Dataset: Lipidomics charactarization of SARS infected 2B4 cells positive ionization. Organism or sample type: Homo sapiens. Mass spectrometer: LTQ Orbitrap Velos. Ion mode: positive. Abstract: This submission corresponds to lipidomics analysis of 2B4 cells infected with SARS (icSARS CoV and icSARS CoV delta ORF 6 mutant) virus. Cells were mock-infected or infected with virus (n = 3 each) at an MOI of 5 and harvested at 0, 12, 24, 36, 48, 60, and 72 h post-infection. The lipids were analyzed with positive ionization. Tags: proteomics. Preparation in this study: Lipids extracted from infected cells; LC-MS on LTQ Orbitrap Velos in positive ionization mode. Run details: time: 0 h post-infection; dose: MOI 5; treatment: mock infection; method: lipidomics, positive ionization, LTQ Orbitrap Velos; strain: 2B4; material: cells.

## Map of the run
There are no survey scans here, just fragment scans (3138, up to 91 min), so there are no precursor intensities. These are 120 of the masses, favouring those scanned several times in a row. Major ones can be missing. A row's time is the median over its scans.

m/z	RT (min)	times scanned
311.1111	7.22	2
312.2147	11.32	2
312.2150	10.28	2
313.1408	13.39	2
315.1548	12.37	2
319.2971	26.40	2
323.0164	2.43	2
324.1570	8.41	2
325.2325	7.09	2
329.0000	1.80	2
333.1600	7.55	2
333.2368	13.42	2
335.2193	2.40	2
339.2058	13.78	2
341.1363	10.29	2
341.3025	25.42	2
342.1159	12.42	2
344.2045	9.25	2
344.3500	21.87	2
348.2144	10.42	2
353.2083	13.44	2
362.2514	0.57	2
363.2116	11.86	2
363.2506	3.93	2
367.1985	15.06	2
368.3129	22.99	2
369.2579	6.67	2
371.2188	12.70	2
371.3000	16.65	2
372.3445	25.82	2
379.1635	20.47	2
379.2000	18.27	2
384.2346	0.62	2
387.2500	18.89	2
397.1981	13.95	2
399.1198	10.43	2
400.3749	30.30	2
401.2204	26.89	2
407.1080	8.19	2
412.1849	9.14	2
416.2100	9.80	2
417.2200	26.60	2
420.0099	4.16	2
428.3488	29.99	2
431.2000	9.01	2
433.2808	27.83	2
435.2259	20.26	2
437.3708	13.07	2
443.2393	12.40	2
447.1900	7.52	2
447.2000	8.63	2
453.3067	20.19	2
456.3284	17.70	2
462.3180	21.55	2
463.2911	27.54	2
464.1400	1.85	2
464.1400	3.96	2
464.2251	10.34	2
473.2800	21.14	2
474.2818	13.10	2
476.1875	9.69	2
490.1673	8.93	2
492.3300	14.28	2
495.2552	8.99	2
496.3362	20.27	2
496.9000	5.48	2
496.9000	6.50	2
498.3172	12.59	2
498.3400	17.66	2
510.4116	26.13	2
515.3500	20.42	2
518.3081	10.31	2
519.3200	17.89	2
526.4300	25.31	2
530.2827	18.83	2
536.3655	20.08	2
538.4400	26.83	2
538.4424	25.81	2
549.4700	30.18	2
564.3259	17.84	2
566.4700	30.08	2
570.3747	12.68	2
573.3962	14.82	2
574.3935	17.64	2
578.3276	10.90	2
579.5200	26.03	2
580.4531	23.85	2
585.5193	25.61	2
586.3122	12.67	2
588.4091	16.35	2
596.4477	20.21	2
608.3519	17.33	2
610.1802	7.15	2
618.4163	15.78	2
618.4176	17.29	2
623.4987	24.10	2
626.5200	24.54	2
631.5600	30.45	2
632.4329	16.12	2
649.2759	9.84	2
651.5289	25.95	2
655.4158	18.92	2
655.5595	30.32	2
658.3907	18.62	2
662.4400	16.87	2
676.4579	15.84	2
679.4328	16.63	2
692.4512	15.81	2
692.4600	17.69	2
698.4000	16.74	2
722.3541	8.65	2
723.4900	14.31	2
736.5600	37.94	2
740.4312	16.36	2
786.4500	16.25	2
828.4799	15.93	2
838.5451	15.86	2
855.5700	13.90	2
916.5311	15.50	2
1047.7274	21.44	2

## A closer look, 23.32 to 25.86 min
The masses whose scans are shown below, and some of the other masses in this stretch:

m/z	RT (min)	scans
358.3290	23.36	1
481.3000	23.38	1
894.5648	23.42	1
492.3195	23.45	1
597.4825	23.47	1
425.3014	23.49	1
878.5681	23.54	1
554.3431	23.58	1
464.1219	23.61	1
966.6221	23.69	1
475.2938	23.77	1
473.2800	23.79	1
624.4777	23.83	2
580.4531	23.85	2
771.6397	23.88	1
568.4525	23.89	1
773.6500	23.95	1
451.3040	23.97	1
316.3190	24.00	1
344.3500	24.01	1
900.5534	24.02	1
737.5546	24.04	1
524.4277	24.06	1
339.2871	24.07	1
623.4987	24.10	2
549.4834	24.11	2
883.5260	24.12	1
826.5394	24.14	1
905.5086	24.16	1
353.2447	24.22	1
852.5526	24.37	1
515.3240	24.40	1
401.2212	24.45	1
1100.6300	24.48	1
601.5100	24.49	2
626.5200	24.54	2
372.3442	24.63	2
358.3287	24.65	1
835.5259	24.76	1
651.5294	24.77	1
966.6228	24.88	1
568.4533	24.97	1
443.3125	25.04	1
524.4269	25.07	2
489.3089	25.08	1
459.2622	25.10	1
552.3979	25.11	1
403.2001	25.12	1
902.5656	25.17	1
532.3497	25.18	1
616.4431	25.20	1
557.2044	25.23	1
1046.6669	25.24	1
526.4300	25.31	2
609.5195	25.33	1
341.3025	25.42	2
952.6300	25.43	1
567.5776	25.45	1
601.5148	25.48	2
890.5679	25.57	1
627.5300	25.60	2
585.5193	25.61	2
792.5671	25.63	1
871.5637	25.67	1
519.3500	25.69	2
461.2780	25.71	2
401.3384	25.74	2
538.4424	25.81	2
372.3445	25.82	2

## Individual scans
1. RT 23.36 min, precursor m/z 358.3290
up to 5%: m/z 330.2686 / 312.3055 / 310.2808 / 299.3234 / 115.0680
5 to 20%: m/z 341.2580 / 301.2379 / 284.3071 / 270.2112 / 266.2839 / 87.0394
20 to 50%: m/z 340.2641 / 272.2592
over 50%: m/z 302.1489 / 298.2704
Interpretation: Best ion formula, uncertain: C21H44NO3+.

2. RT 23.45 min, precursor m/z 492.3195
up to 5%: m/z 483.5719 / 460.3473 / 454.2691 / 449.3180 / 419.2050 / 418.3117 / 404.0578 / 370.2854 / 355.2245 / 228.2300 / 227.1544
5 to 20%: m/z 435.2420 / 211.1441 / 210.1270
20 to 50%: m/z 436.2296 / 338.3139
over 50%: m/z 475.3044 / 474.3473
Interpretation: Best ion formula, uncertain: C28H47NO4P+. This ion alone may not settle the call. Some main peaks are unassigned, so the spectrum may be mixed.

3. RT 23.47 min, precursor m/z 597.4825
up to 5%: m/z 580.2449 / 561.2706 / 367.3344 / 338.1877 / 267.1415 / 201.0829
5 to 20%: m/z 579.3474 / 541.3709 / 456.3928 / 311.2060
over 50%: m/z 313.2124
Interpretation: Best ion formula, uncertain: C39H65O4+. Some main peaks are unassigned, so the spectrum may be mixed.

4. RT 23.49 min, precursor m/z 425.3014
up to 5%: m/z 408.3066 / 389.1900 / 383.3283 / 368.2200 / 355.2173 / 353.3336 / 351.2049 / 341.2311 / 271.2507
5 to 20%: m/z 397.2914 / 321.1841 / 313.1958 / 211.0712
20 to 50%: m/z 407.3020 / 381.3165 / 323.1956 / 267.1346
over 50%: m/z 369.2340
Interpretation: Best ion formula, uncertain: C28H41O3+. This scan alone may not settle the call. Some main peaks are unassigned, so the spectrum may be mixed.

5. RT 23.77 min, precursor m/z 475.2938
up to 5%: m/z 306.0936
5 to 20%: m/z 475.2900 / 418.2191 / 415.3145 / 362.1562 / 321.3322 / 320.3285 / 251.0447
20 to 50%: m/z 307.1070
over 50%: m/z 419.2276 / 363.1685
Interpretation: Ion C28H44O4P+, likely [M+H]+ of C28H43O4P; structure open. This scan alone may not settle the call.
Assigned peaks: 251.0447 = C12H12O4P+ | 307.1070 = C16H20O4P+ | 363.1685 = C20H28O4P+ | 475.2900 = precursor
Candidates for C28H43O4P [M+H]+, with the chance of each: bis(2,4-ditert-butylphenyl) hydrogen phosphate, CC(C)(C)c1ccc(OP(=O)(O)Oc2ccc(C(C)(C)C)cc2C(C)(C)C)c(C(C)(C)C)c1: 0.34 | bis(3,5-ditert-butyl-4-hydroxyphenyl)phosphinic acid, CC(C)(C)c1cc(P(=O)(O)c2cc(C(C)(C)C)c(O)c(C(C)(C)C)c2)cc(C(C)(C)C)c1O: 0.04 | CC(C)(C)c1cc(-c2cc(C(C)(C)C)cc(C(C)(C)C)c2OP(O)O)c(O)c(C(C)(C)C)c1: 0.03 | bis(3,5-ditert-butylphenyl) hydrogen phosphate, CC(C)(C)c1cc(OP(=O)(O)Oc2cc(C(C)(C)C)cc(C(C)(C)C)c2)cc(C(C)(C)C)c1: 0.03 | none of these: 0.56

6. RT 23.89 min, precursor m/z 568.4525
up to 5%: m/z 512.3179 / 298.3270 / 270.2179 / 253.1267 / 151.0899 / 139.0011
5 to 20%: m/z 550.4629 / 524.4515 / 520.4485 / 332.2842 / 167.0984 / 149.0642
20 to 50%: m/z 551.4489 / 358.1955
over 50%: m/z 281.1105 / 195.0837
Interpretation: Best ion formula, uncertain: C33H62NO6+. This scan alone may not settle the call.

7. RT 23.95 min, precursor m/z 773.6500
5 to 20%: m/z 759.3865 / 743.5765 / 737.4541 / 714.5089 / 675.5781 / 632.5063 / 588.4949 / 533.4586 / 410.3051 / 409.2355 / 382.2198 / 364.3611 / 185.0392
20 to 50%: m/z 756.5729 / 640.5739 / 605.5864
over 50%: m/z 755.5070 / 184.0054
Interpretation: The ion is C44H90N2O6P+. This scan alone may not settle the call.

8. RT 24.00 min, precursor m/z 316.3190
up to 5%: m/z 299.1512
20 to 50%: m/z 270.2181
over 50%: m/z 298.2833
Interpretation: Best ion formula, uncertain: C19H42NO2+.
Candidates for C19H38O2 [M+NH4]+, with the chance of each: FA 19:0, CCCCCCCCCCCCCCCCCCC(=O)O: 0.26 | Methyl stearate, CCCCCCCCCCCCCCCCCC(=O)OC: 0.11 | none of these: 0.63

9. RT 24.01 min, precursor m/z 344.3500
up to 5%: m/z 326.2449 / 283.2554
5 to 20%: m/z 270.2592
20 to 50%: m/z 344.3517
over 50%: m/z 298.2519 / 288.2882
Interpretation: The ion is C21H46NO2+. This scan alone may not settle the call.
Assigned peaks: 288.2882 = C17H38NO2+ loss of C4H8 | 344.3517 = precursor

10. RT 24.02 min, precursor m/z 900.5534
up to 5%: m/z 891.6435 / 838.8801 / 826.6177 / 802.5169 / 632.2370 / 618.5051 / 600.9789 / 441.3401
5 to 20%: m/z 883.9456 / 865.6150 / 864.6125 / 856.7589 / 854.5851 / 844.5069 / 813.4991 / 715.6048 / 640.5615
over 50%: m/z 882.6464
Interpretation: Best ion formula, uncertain: C47H83NO13P+. This ion alone may not settle the call. Some main peaks are unassigned, so the spectrum may be mixed.

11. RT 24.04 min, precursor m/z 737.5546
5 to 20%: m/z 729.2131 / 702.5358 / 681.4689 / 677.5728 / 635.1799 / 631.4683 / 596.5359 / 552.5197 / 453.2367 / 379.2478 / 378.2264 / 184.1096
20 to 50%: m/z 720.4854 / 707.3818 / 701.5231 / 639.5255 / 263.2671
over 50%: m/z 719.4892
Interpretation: Best ion formula, uncertain: C42H78N2O6P+. This scan alone may not settle the call. Some main peaks are unassigned, so the spectrum may be mixed.

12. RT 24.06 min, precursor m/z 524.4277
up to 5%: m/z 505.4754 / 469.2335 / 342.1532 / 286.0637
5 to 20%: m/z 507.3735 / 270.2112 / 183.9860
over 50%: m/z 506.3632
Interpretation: Best ion formula, uncertain: C31H58NO5+. This scan alone may not settle the call. Some main peaks are unassigned, so the spectrum may be mixed.

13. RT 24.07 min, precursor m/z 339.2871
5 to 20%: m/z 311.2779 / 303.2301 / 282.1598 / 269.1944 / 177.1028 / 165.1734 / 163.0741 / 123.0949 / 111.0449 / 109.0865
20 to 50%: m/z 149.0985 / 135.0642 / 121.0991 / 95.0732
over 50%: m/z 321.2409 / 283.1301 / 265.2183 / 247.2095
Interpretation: The ion is C21H39O3+. This scan alone may not settle the call. Some main peaks are unassigned, so the spectrum may be mixed.

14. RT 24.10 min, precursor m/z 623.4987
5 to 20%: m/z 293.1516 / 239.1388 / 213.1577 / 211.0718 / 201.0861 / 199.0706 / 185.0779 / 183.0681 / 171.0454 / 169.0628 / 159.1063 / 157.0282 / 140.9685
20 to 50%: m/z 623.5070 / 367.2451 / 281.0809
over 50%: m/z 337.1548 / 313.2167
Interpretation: The ion is C41H67O4+. This scan alone may not settle the call.

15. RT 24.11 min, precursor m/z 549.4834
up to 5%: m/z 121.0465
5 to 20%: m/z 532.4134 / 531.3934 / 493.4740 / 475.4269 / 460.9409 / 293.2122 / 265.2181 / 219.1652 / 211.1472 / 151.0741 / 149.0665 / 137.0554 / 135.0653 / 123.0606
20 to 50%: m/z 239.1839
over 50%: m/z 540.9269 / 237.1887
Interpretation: The ion is C35H65O4+. This scan alone may not settle the call.

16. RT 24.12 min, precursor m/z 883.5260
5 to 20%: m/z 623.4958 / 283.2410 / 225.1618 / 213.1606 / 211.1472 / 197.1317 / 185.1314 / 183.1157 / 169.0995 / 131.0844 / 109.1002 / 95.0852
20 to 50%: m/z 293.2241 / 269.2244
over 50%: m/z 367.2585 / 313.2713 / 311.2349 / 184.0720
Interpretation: By mass alone: 169.0995 C13H13+, 131.0844 C10H11+, 109.1002 C8H13+, 95.0852 C7H11+.

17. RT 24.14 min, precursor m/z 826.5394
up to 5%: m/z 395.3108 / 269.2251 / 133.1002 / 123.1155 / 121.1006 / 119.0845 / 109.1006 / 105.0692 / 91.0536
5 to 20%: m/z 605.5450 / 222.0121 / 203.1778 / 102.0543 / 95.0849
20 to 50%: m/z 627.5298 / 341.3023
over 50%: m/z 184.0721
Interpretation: Best ion formula, uncertain: C41H81NO13P+. This ion alone may not settle the call.
Assigned peaks: 95.0849 = C7H11+ | 119.0845 = C9H11+ | 184.0721 = C5H15NO4P+ | 203.1778 = C15H23+ | 341.3023 = C21H41O3+ | 605.5450 = C39H73O4+

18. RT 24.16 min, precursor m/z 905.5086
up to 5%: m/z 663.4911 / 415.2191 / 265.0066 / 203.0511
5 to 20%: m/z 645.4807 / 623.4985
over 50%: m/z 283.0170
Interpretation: [M+Na]+ of PI 38:6, C47H79O13P.
Assigned peaks: 265.0066 = C6H11NaO8P+ | 283.0170 = C6H13NaO9P+

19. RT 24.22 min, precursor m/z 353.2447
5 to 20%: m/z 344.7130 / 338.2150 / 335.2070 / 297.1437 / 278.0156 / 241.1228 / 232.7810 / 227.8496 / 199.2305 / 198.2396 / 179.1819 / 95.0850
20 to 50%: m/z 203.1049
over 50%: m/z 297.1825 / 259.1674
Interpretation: Neutral losses: C4H8 to 297.1825. Formula candidates: C24H33O2+, score 0.54. If C24H33O2+: fragment formulas: 297.1825 C20H25O2+, 259.1674 C17H23O2+, 203.1049 C13H15O2+, 95.0850 C7H11+.

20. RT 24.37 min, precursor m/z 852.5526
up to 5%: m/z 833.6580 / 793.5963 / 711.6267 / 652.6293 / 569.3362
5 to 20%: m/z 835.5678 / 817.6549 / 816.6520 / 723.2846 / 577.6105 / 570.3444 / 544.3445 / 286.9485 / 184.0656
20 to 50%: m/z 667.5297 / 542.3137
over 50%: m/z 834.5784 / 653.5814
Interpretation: Best ion formula, uncertain: C43H83NO13P+.

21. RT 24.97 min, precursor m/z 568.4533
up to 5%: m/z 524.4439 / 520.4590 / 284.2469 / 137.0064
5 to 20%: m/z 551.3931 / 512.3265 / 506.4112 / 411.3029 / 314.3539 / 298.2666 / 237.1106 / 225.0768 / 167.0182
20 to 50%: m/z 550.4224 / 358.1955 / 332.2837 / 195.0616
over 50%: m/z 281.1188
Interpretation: Best ion formula, uncertain: C33H62NO6+.

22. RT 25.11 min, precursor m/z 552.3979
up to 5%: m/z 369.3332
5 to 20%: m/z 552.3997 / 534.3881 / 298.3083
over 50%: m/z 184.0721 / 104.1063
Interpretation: lysophosphatidylcholine; LPC 20:0; C28H58NO7P; [M+H]+.
Assigned peaks: 104.1063 = C5H14NO+ | 184.0721 = C5H15NO4P+ | 298.3083 = C19H40NO+ | 534.3881 = C28H57NO6P+ loss of H2O | 552.3997 = precursor

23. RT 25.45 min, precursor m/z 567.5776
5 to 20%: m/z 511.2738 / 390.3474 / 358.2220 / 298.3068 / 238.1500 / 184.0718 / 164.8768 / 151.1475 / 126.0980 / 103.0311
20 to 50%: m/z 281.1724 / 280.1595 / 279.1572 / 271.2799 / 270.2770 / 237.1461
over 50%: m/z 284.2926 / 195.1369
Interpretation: The ion is C36H75N2O2+.
Assigned peaks: 151.1475 = C11H19+ | 195.1369 = C12H19O2+ | 270.2770 = C17H36NO+ | 284.2926 = C18H38NO+

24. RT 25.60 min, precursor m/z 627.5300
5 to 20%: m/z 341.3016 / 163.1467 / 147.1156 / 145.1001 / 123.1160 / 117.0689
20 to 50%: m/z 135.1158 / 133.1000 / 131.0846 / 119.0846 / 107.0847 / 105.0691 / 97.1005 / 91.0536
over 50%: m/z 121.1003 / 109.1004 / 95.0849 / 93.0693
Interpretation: Ion C41H71O4+, likely [M+H-H2O]+ of C41H72O5; structure open.
Assigned peaks: 91.0536 = C7H7+ | 93.0693 = C7H9+ | 95.0849 = C7H11+ | 97.1005 = C7H13+ | 105.0691 = C8H9+ | 107.0847 = C8H11+ | 109.1004 = C8H13+ | 117.0689 = C9H9+ | 119.0846 = C9H11+ | 121.1003 = C9H13+ | 123.1160 = C9H15+ | 131.0846 = C10H11+ | 133.1000 = C10H13+ | 135.1158 = C10H15+ | 145.1001 = C11H13+ | 147.1156 = C11H15+ | 163.1467 = C12H19+ | 341.3016 = C21H41O3+

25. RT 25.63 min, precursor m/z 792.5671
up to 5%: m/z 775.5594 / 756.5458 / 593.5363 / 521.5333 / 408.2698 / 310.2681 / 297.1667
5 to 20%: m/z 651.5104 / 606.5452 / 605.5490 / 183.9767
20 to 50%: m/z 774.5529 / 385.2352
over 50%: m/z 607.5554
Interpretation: The ion is C42H83NO10P+.
Assigned peaks: 385.2352 = C24H33O4+ | 605.5490 = C39H73O4+

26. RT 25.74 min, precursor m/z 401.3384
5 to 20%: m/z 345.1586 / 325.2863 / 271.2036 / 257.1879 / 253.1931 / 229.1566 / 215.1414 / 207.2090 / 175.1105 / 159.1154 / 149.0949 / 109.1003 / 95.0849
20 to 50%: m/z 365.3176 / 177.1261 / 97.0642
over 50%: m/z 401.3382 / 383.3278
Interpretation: Tentative: 7-alpha-hydroxy-4-cholesten-3-one (C27H44O2, [M+H]+), CC(C)CCCC(C)C1CCC2C3C(O)CC4=CC(=O)CCC4(C)C3CCC12C, or a close isomer. Alternative with the same formula: 7alpha-Hydroxy-4-cholesten-3-one (CC(C)CCCC(C)C1CCC2C3C(O)C=C4CC(=O)CCC4(C)C3CCC12C).
Assigned peaks: 95.0849 = C7H11+ | 97.0642 = C6H9O+ | 109.1003 = C8H13+ | 149.0949 = C10H13O+ | 175.1105 = C12H15O+ | 177.1261 = C12H17O+ | 207.2090 = C15H27+ | 229.1566 = C16H21O+ | 257.1879 = C18H25O+ | 271.2036 = C19H27O+ | 325.2863 = C24H37+ loss of C3H8O2 | 365.3176 = C27H41+ loss of 2 H2O | 383.3278 = C27H43O+ loss of H2O | 401.3382 = precursor

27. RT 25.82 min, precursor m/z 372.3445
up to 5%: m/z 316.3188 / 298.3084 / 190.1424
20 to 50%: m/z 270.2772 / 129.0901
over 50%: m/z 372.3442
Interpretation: Best ion formula, uncertain: C22H46NO3+.
Assigned peaks: 129.0901 = C7H13O2+ | 270.2772 = C17H36NO+ | 372.3442 = precursor

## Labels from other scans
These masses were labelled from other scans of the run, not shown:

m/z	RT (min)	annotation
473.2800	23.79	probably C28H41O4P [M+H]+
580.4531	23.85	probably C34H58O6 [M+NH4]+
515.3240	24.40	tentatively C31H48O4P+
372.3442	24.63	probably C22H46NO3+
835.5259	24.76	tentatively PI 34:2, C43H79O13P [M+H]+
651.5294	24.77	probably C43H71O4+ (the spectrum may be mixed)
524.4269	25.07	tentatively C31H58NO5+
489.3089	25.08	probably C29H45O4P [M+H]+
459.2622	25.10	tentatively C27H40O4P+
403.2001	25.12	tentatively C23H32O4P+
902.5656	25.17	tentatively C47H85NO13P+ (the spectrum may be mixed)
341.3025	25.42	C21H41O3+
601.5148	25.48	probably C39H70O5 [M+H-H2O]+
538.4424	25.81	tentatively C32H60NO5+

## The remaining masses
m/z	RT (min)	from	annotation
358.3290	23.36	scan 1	tentatively C21H44NO3+
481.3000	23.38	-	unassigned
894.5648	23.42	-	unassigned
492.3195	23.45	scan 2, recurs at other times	tentatively C28H47NO4P+ (the spectrum may be mixed) (perhaps background, or a peak's tail)
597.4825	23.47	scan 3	tentatively C39H65O4+ (the spectrum may be mixed)
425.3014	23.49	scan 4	tentatively C28H41O3+ (the spectrum may be mixed)
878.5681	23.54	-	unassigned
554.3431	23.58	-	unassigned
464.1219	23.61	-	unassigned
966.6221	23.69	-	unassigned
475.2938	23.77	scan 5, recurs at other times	probably C28H43O4P [M+H]+ (perhaps background, or a peak's tail)
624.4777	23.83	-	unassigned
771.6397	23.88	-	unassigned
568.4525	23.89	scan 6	tentatively C33H62NO6+
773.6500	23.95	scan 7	probably C44H90N2O6P+
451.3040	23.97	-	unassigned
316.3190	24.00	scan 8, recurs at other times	tentatively C19H42NO2+ (perhaps background, or a peak's tail)
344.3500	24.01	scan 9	probably C21H46NO2+
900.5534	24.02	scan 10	tentatively C47H83NO13P+ (the spectrum may be mixed)
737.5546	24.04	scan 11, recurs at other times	tentatively C42H78N2O6P+ (the spectrum may be mixed) (perhaps background, or a peak's tail)
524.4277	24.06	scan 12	tentatively C31H58NO5+ (the spectrum may be mixed)
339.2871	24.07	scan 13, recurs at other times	probably C21H39O3+ (the spectrum may be mixed) (perhaps background, or a peak's tail)
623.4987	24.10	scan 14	probably C41H67O4+
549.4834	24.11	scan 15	probably C35H65O4+
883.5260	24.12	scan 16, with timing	probably [M+H]+ of the molecule that gives 905.5086 (PI 38:6)
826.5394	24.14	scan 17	tentatively C41H81NO13P+
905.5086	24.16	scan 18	PI 38:6, C47H79O13P [M+Na]+
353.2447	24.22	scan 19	unassigned
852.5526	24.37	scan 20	tentatively C43H83NO13P+
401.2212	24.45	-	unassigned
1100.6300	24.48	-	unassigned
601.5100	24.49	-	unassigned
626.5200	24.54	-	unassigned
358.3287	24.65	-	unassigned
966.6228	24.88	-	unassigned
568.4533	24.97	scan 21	tentatively C33H62NO6+
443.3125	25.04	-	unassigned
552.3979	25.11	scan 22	LPC 20:0, C28H58NO7P [M+H]+
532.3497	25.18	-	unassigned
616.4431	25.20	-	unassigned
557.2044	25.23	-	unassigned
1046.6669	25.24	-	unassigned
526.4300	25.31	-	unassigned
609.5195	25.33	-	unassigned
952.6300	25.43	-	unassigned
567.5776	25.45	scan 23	C36H75N2O2+
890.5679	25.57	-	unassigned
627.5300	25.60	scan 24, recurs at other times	probably C41H72O5 [M+H-H2O]+ (perhaps background, or a peak's tail)
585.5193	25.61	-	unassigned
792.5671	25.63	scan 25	C42H83NO10P+
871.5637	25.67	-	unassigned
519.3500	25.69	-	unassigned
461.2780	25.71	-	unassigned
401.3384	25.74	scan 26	tentatively 7-alpha-hydroxy-4-cholesten-3-one or an isomer, C27H44O2 [M+H]+
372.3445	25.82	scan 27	tentatively C22H46NO3+

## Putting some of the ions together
- At 24.16 min, 2 masses probably come from one molecule, PI 38:6 (C47H79O13P): 905.5086 [M+Na]+ and 883.5260 [M+H]+.